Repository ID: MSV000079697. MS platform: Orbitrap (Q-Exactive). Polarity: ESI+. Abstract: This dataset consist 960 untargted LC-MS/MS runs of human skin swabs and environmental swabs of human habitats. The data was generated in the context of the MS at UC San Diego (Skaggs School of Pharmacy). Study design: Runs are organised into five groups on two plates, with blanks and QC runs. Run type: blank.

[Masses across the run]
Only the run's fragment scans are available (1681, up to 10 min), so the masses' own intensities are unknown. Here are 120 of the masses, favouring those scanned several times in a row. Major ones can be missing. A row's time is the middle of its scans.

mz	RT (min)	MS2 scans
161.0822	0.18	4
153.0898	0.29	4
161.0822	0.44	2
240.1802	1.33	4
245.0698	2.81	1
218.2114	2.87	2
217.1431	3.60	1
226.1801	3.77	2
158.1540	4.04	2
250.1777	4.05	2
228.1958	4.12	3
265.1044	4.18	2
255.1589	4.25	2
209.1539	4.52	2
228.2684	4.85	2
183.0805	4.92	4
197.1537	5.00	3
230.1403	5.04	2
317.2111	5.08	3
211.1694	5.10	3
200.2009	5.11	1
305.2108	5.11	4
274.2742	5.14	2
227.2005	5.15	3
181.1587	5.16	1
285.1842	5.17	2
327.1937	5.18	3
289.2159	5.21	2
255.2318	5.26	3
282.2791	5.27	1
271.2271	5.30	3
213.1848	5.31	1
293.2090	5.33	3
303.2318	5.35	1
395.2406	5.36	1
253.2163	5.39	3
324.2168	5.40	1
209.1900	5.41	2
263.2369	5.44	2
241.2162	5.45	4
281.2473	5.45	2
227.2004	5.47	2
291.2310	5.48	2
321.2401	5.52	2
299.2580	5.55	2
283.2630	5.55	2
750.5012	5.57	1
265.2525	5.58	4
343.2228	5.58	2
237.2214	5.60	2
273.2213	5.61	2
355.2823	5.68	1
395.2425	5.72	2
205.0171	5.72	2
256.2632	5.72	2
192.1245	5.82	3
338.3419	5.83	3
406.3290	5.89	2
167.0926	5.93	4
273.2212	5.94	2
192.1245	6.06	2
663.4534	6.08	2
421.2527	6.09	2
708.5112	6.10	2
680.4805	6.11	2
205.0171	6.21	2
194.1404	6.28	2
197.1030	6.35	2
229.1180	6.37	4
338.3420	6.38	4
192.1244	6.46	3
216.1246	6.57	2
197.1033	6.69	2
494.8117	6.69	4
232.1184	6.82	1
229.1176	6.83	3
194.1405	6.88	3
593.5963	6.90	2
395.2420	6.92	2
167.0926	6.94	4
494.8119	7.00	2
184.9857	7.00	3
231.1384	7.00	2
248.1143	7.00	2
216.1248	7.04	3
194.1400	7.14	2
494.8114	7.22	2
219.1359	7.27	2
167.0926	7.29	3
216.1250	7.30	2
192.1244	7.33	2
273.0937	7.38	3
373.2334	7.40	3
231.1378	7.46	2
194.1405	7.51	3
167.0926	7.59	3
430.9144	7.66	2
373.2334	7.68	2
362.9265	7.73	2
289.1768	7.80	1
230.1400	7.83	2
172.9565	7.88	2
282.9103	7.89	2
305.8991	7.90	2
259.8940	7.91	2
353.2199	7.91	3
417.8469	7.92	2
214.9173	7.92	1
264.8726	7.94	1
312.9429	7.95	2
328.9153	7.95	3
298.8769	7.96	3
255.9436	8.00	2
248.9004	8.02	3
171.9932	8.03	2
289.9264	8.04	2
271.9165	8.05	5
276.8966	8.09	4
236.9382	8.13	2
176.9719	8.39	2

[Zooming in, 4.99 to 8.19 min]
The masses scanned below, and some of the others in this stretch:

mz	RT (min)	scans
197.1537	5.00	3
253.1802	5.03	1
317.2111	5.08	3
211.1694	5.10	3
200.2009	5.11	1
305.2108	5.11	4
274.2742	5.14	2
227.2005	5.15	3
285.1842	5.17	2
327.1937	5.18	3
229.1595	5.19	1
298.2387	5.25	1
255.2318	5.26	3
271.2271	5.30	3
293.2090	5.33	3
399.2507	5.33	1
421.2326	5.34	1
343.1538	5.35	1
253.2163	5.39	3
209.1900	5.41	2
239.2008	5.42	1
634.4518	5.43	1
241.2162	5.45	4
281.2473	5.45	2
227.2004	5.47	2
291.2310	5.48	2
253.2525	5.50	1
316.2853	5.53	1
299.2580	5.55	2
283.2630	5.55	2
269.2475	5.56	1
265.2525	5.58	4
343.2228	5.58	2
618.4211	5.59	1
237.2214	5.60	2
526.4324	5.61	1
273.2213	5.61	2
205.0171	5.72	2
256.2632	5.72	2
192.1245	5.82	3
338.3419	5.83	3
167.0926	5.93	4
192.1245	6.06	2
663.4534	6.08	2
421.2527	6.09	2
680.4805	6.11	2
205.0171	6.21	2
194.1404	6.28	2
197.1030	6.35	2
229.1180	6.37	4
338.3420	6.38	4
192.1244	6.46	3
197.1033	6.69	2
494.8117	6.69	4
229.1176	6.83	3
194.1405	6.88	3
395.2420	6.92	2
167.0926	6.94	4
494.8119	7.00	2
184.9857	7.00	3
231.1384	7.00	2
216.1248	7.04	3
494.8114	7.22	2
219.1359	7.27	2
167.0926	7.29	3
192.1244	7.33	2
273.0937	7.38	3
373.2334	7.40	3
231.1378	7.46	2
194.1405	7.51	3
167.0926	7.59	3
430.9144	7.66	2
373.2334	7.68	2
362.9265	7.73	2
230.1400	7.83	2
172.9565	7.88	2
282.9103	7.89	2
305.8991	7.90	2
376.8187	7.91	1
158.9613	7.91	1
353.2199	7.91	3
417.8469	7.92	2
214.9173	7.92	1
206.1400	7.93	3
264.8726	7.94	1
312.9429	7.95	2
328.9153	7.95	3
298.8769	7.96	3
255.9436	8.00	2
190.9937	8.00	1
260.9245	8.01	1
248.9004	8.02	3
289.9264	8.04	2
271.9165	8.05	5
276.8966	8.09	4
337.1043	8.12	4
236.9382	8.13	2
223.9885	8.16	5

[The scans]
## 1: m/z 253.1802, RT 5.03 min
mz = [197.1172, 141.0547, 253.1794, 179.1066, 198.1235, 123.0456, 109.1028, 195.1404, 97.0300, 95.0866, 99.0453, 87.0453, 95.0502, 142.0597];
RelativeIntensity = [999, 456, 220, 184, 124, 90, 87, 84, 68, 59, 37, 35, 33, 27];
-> Fragments: 197.1172 C11H17O3+, 141.0547 C7H9O3+. C15H25O3+; most likely C15H24O3 as [M+H]+. No structure assigned.

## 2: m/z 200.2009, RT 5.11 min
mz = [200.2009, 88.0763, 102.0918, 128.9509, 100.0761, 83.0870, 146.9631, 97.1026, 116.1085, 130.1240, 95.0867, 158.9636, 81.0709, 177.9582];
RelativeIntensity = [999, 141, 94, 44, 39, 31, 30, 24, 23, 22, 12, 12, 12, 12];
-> Fragments: 102.0918 C5H12NO+, 88.0763 C4H10NO+. C12H26NO+; most likely C12H25NO as [M+H]+. No structure assigned.

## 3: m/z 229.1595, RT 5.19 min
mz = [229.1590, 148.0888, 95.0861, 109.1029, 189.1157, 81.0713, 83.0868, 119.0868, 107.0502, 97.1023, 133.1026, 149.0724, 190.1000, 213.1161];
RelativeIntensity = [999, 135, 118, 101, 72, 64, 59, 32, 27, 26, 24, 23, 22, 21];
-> The ion is C16H21O+. Possibly formed in the source.

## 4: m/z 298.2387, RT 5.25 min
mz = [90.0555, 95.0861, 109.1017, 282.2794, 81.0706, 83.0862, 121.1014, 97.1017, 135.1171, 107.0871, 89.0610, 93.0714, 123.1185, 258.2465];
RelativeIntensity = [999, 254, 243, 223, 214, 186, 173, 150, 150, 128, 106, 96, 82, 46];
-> C17H31NO3, seen as [M+H]+: FA 14:1 amide of alanine. Class: N-acyl amide.

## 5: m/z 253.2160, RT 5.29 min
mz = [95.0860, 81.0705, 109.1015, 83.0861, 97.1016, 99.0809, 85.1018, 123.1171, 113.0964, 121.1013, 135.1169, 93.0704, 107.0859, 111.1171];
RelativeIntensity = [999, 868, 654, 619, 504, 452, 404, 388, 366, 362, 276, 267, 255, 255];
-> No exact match. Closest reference: FA 20:2 ([M+H]+ 309.2788), shifted by -56.0626 (-C4H8). That gives C16H28O2 ([M+H]+). Suggests C4H8 fewer (shorter chain). Treat the relationship as a lead only.

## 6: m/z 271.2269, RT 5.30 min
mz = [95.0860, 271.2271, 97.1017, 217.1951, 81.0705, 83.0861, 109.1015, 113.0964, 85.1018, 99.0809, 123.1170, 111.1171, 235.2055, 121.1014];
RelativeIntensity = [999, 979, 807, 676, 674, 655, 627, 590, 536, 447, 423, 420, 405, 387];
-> Fragments: 217.1951 C16H25+, 97.1017 C7H13+, 95.0860 C7H11+. C16H31O3+; most likely C16H30O3 as [M+H]+. No structure assigned.

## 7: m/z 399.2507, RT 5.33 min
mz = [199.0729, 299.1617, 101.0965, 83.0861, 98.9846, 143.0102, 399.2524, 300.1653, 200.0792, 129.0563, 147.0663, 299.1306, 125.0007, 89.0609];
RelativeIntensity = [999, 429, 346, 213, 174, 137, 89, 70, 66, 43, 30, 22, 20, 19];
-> Likely Tri(butoxyethyl)phosphate, CCCCOCCOP(=O)(OCCOCCCC)OCCOCCCC (C18H39O7P, [M+H]+). Class: Organic phosphoric acids and derivatives.
Candidates for C18H39O7P [M+H]+, with the chance of each: Tri(butoxyethyl)phosphate, CCCCOCCOP(=O)(OCCOCCCC)OCCOCCCC (0.89); something else (0.11)

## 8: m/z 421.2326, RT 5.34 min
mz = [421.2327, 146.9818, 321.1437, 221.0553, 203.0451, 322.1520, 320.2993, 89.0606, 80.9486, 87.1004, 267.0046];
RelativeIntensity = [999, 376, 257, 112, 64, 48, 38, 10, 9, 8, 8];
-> Elutes with scan 7, and together they fit one molecule, C18H39O7P, as [M+H]+ there and [M+Na]+ here. So this ion is probably C18H39NaO7P+.
Candidates for C18H39O7P [M+Na]+, with the chance of each: Tri(butoxyethyl)phosphate, CCCCOCCOP(=O)(OCCOCCCC)OCCOCCCC (0.17); something else (0.83)

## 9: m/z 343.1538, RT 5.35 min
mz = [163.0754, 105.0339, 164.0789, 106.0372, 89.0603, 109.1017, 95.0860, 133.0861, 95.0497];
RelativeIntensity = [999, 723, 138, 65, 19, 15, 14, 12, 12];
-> The ion is C20H23O5+. Class: Benzene and substituted derivatives.

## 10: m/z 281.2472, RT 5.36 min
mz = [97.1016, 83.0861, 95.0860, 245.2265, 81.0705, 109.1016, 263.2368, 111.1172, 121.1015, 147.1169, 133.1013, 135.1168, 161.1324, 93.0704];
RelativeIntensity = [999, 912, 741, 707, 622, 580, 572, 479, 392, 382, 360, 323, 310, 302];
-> Peaks explained: 245.2265 C18H29+, 97.1016 C7H13+, 95.0860 C7H11+, 83.0861 C6H11+. The ion is C18H33O2+.

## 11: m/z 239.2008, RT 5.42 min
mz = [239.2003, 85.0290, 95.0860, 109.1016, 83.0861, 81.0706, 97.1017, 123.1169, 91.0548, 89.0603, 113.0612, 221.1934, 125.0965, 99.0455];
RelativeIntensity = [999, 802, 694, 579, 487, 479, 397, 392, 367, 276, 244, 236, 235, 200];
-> Fragment formulas: 109.1016 C8H13+, 97.1017 C7H13+, 95.0860 C7H11+, 85.0290 C4H5O2+, 83.0861 C6H11+, 81.0706 C6H9+. The ion is C15H27O2+.

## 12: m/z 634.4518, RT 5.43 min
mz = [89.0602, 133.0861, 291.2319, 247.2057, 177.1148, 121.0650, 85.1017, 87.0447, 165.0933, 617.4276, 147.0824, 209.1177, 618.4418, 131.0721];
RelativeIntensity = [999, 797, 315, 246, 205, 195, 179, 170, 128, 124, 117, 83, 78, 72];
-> Neutral formula C33H60O10 ([M+NH4]+); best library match Nonoxynol-9, SMILES CCCCCCCCCc1ccc(OCCOCCOCCOCCOCCOCCOCCOCCOCCO)cc1.

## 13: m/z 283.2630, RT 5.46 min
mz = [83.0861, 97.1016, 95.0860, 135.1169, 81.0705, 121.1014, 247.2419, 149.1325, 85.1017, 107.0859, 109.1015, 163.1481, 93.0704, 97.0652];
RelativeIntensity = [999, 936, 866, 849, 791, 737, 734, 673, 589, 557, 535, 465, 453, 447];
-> Fragment formulas: 97.1016 C7H13+, 83.0861 C6H11+. The ion is C18H35O2+.

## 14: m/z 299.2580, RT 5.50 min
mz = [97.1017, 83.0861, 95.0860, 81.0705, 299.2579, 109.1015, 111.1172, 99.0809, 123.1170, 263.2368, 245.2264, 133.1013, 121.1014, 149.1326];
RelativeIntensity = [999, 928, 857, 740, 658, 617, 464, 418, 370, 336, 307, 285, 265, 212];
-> Peaks explained: 97.1017 C7H13+, 83.0861 C6H11+. The ion is C18H35O3+.

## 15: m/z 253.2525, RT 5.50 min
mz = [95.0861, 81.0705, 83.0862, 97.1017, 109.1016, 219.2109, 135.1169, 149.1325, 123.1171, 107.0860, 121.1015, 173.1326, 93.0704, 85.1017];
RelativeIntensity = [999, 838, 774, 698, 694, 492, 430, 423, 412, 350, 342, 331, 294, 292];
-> Assigned ions: 219.2109 C16H27+, 109.1016 C8H13+, 97.1017 C7H13+, 95.0861 C7H11+, 83.0862 C6H11+, 81.0705 C6H9+. The ion is C17H33O+.

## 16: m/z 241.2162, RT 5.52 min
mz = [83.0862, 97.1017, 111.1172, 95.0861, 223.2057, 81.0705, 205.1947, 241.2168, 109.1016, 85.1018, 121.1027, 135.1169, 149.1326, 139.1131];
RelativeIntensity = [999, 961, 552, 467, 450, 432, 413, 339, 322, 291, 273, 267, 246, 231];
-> C15H29O2+; most likely C15H28O2 as [M+H]+. No structure assigned.

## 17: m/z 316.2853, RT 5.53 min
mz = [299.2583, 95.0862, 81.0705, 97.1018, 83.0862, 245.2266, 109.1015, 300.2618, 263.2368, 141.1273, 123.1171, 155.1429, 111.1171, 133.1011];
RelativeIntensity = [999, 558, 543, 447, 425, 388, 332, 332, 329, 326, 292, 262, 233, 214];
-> Assigned ions: 299.2583 C18H35O3+, 95.0862 C7H11+, 81.0705 C6H9+. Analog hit: Heptadecanoyl Ethanolamide | CCCCCCCCCCCCCCCCC(=O)NCCO | [M+H]+ | delta +1.9793 | +O -CH2. That gives C18H37NO3 ([M+H]+). Treat the relationship as a lead only.

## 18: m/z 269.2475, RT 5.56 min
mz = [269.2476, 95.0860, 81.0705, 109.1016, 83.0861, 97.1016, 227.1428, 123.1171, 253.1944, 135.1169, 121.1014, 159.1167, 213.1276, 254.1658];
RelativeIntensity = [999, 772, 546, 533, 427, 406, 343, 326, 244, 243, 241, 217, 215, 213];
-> The ion is C17H33O2+.

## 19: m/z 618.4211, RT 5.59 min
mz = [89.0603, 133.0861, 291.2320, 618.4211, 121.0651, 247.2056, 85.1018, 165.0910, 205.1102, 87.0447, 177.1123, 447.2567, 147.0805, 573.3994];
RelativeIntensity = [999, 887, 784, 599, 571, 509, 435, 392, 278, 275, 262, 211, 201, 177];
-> The ion is C32H60NO10+.

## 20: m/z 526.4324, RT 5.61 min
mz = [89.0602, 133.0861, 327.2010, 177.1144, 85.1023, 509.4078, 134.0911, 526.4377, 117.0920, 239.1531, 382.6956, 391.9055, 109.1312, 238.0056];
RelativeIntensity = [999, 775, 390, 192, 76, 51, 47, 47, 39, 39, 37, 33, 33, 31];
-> C27H60NO8+; most likely C27H56O8 as [M+NH4]+. No structure assigned. Class: Organooxygen compounds.
Candidates for C27H56O8 [M+NH4]+, with the chance of each: CCCCCCCCCCCCCOCCOCCOCCOCCOCCOCCOCCO (0.19); CCCCCCCCCCCC(C)OCCOCCOCCOCCOCCOCCOCCO (in silico) (0.10); something else (0.71)

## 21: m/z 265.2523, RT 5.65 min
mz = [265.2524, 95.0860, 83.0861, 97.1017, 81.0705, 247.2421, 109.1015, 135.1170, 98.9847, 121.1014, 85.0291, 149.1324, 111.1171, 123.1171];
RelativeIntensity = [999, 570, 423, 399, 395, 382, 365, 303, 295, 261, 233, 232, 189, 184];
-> The ion is C18H33O+.

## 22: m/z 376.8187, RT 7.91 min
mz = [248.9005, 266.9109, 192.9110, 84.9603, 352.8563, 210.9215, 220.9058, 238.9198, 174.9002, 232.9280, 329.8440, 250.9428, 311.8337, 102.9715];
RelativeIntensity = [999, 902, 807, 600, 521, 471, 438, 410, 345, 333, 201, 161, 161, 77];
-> Reads as inorganic or metal-containing ion.

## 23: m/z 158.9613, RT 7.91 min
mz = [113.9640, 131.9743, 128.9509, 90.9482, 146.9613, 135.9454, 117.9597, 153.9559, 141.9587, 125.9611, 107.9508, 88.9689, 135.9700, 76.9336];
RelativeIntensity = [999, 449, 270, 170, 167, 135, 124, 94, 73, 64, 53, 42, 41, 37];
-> Reads as inorganic or metal-containing ion.

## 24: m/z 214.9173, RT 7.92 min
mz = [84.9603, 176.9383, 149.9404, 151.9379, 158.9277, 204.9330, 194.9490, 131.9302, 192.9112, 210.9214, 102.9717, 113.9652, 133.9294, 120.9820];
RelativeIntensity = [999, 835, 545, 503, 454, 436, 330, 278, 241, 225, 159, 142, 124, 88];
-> Reads as inorganic or metal-containing ion.

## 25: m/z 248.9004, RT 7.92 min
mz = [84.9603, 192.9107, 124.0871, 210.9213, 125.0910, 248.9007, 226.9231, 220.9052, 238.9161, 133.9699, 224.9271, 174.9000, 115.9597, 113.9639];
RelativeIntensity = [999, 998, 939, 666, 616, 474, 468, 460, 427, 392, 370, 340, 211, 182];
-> Reads as inorganic or metal-containing ion.

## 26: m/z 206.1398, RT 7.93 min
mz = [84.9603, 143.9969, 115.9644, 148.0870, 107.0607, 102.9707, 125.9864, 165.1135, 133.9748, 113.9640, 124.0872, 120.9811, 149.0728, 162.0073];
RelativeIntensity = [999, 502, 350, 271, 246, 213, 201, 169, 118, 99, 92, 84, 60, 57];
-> The ion is C10H16N5+. This scan alone may not settle the call. Some main peaks are unassigned, so the spectrum may be mixed.

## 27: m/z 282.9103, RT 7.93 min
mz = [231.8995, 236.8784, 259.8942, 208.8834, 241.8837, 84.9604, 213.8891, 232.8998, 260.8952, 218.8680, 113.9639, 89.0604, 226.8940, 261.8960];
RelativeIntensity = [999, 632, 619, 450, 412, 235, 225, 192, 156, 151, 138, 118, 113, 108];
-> Reads as inorganic or metal-containing ion.

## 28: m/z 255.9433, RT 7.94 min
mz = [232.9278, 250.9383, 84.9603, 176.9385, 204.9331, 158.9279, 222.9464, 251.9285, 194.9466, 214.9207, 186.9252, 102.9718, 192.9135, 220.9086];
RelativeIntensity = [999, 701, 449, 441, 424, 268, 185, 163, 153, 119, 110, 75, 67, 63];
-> Reads as inorganic or metal-containing ion.

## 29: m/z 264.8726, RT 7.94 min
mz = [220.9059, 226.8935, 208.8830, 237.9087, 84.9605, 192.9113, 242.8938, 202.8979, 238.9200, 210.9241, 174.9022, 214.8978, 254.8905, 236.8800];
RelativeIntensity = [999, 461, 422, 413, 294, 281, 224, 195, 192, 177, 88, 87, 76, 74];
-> Reads as inorganic or metal-containing ion.

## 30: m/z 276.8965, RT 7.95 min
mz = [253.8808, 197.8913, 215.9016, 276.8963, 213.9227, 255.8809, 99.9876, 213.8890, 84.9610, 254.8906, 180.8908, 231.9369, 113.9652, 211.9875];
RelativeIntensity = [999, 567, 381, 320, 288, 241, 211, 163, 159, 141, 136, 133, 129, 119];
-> Reads as inorganic or metal-containing ion.

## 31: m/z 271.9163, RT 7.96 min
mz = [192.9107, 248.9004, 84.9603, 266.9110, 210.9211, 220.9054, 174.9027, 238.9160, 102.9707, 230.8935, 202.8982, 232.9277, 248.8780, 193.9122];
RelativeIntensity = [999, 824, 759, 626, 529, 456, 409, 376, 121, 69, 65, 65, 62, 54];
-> Reads as inorganic or metal-containing ion.

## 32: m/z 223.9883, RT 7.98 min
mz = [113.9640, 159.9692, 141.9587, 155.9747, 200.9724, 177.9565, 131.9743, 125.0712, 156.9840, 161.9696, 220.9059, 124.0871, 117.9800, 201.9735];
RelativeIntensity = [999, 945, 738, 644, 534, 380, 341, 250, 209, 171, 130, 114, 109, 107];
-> Reads as inorganic or metal-containing ion.

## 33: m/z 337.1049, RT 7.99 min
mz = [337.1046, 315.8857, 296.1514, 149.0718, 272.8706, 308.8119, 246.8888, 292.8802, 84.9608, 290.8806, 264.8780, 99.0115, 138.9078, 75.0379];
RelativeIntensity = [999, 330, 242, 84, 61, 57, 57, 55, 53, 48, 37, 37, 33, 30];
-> The ion is C18H18NaO5+. Another ion of the same compound would help confirm this.

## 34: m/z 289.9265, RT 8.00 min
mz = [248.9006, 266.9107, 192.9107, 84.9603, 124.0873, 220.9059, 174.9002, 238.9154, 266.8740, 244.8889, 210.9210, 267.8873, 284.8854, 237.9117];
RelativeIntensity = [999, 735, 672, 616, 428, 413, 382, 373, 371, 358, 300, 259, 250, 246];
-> Reads as inorganic or metal-containing ion.

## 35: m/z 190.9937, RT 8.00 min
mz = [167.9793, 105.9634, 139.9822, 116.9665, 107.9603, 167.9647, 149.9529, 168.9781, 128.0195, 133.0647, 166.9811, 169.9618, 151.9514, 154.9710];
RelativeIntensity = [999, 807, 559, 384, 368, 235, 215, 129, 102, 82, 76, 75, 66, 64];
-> Reads as inorganic or metal-containing ion.

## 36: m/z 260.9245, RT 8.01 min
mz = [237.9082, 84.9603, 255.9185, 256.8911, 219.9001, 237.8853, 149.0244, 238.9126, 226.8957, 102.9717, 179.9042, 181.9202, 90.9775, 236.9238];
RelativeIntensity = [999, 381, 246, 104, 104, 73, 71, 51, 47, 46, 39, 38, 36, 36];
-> Reads as inorganic or metal-containing ion.

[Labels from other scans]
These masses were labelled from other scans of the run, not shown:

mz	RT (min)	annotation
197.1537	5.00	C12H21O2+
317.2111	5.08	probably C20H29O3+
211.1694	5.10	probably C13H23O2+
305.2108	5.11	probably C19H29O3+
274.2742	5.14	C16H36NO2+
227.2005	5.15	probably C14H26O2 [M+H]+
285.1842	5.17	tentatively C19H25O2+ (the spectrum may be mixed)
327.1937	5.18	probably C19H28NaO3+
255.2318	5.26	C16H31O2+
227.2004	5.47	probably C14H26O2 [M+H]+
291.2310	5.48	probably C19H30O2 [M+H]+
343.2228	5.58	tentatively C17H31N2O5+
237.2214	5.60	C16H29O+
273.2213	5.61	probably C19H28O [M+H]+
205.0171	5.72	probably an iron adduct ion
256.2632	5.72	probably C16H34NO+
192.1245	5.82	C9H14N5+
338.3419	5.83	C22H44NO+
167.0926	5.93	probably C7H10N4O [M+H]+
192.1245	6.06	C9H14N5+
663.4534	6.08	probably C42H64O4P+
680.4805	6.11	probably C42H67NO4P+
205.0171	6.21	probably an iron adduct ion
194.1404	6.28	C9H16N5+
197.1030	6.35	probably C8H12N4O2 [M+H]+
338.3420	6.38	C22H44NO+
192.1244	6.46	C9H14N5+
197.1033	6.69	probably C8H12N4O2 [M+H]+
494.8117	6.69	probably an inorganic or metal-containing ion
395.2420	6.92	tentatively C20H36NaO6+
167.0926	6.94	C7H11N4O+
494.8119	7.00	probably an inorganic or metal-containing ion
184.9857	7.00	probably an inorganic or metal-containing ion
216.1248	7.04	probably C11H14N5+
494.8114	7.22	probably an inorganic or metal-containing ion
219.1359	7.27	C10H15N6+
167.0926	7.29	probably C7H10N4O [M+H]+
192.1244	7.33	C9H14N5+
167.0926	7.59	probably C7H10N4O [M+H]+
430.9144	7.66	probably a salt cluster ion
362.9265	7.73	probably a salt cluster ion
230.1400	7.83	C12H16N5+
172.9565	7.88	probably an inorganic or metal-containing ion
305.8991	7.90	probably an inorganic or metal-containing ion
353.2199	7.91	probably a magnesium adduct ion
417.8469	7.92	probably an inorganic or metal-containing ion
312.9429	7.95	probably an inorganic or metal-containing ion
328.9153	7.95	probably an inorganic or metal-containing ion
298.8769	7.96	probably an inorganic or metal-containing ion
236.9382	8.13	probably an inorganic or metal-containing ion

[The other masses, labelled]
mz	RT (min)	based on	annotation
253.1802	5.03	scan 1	probably C15H24O3 [M+H]+
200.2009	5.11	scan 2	probably C12H25NO [M+H]+
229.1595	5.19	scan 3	probably C16H21O+
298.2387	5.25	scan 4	putatively FA 14:1 amide of alanine, C17H31NO3 [M+H]+
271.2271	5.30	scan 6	probably C16H30O3 [M+H]+
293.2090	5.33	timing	probably [M+Na]+ of the molecule that gives 271.2271 (C16H30O3)
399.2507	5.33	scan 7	likely Tri(butoxyethyl)phosphate, C18H39O7P [M+H]+, usually a lab contaminant
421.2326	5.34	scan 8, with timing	probably [M+Na]+ of the molecule that gives 399.2507 (likely Tri(butoxyethyl)phosphate), usually a lab contaminant
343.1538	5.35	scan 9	C20H23O5+
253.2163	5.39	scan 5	probably C16H28O2 [M+H]+
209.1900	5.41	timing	probably [M+H-H2O]+ of the molecule that gives 227.2004 (C14H26O2)
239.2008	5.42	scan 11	C15H27O2+
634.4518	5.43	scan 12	putatively Nonoxynol-9, C33H60O10 [M+NH4]+, usually a lab contaminant
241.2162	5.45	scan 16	probably C15H28O2 [M+H]+
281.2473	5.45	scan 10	C18H33O2+
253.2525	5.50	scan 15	C17H33O+
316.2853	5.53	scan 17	probably C18H37NO3 [M+H]+
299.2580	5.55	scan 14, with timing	probably [M+H-NH3]+ of the molecule that gives 316.2853 (C18H37NO3)
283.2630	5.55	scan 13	C18H35O2+
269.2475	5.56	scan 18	C17H33O2+
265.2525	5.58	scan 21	C18H33O+
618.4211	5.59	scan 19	C32H60NO10+, in a PEG-type series, so probably a contaminant
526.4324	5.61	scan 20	probably C27H56O8 [M+NH4]+
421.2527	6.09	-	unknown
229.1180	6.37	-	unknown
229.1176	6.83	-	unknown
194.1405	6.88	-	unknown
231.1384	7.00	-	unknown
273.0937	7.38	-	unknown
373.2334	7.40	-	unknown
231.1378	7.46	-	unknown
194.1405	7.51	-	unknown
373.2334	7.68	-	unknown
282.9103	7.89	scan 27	probably an inorganic or metal-containing ion
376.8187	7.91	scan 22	probably an inorganic or metal-containing ion
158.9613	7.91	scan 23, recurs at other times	probably an inorganic or metal-containing ion (perhaps background, or a peak's tail)
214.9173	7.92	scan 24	probably an inorganic or metal-containing ion
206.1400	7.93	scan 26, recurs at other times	probably C10H16N5+ (the spectrum may be mixed) (perhaps background, or a peak's tail)
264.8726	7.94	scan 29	probably an inorganic or metal-containing ion
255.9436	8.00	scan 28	probably an inorganic or metal-containing ion
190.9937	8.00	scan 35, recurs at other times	probably an inorganic or metal-containing ion (perhaps background, or a peak's tail)
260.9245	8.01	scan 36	probably an inorganic or metal-containing ion
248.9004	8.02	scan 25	probably an inorganic or metal-containing ion
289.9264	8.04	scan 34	probably an inorganic or metal-containing ion
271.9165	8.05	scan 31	probably an inorganic or metal-containing ion
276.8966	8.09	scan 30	probably an inorganic or metal-containing ion
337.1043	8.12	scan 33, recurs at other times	probably C18H18NaO5+ (perhaps background, or a peak's tail)
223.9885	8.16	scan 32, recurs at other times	probably an inorganic or metal-containing ion (perhaps background, or a peak's tail)

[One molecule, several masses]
- At 5.30 min, 2 masses probably come from one molecule, C16H30O3: 271.2271 [M+H]+ and 293.2090 [M+Na]+.
- At 5.33 min, 2 masses probably come from one molecule, likely Tri(butoxyethyl)phosphate (C18H39O7P), usually a lab contaminant: 399.2507 [M+H]+ and 421.2326 [M+Na]+.
- At 5.47 min, 2 masses probably come from one molecule, C14H26O2: 227.2004 [M+H]+ and 209.1900 [M+H-H2O]+.
- At 5.53 min, 2 masses probably come from one molecule, C18H37NO3: 316.2853 [M+H]+ and 299.2580 [M+H-NH3]+.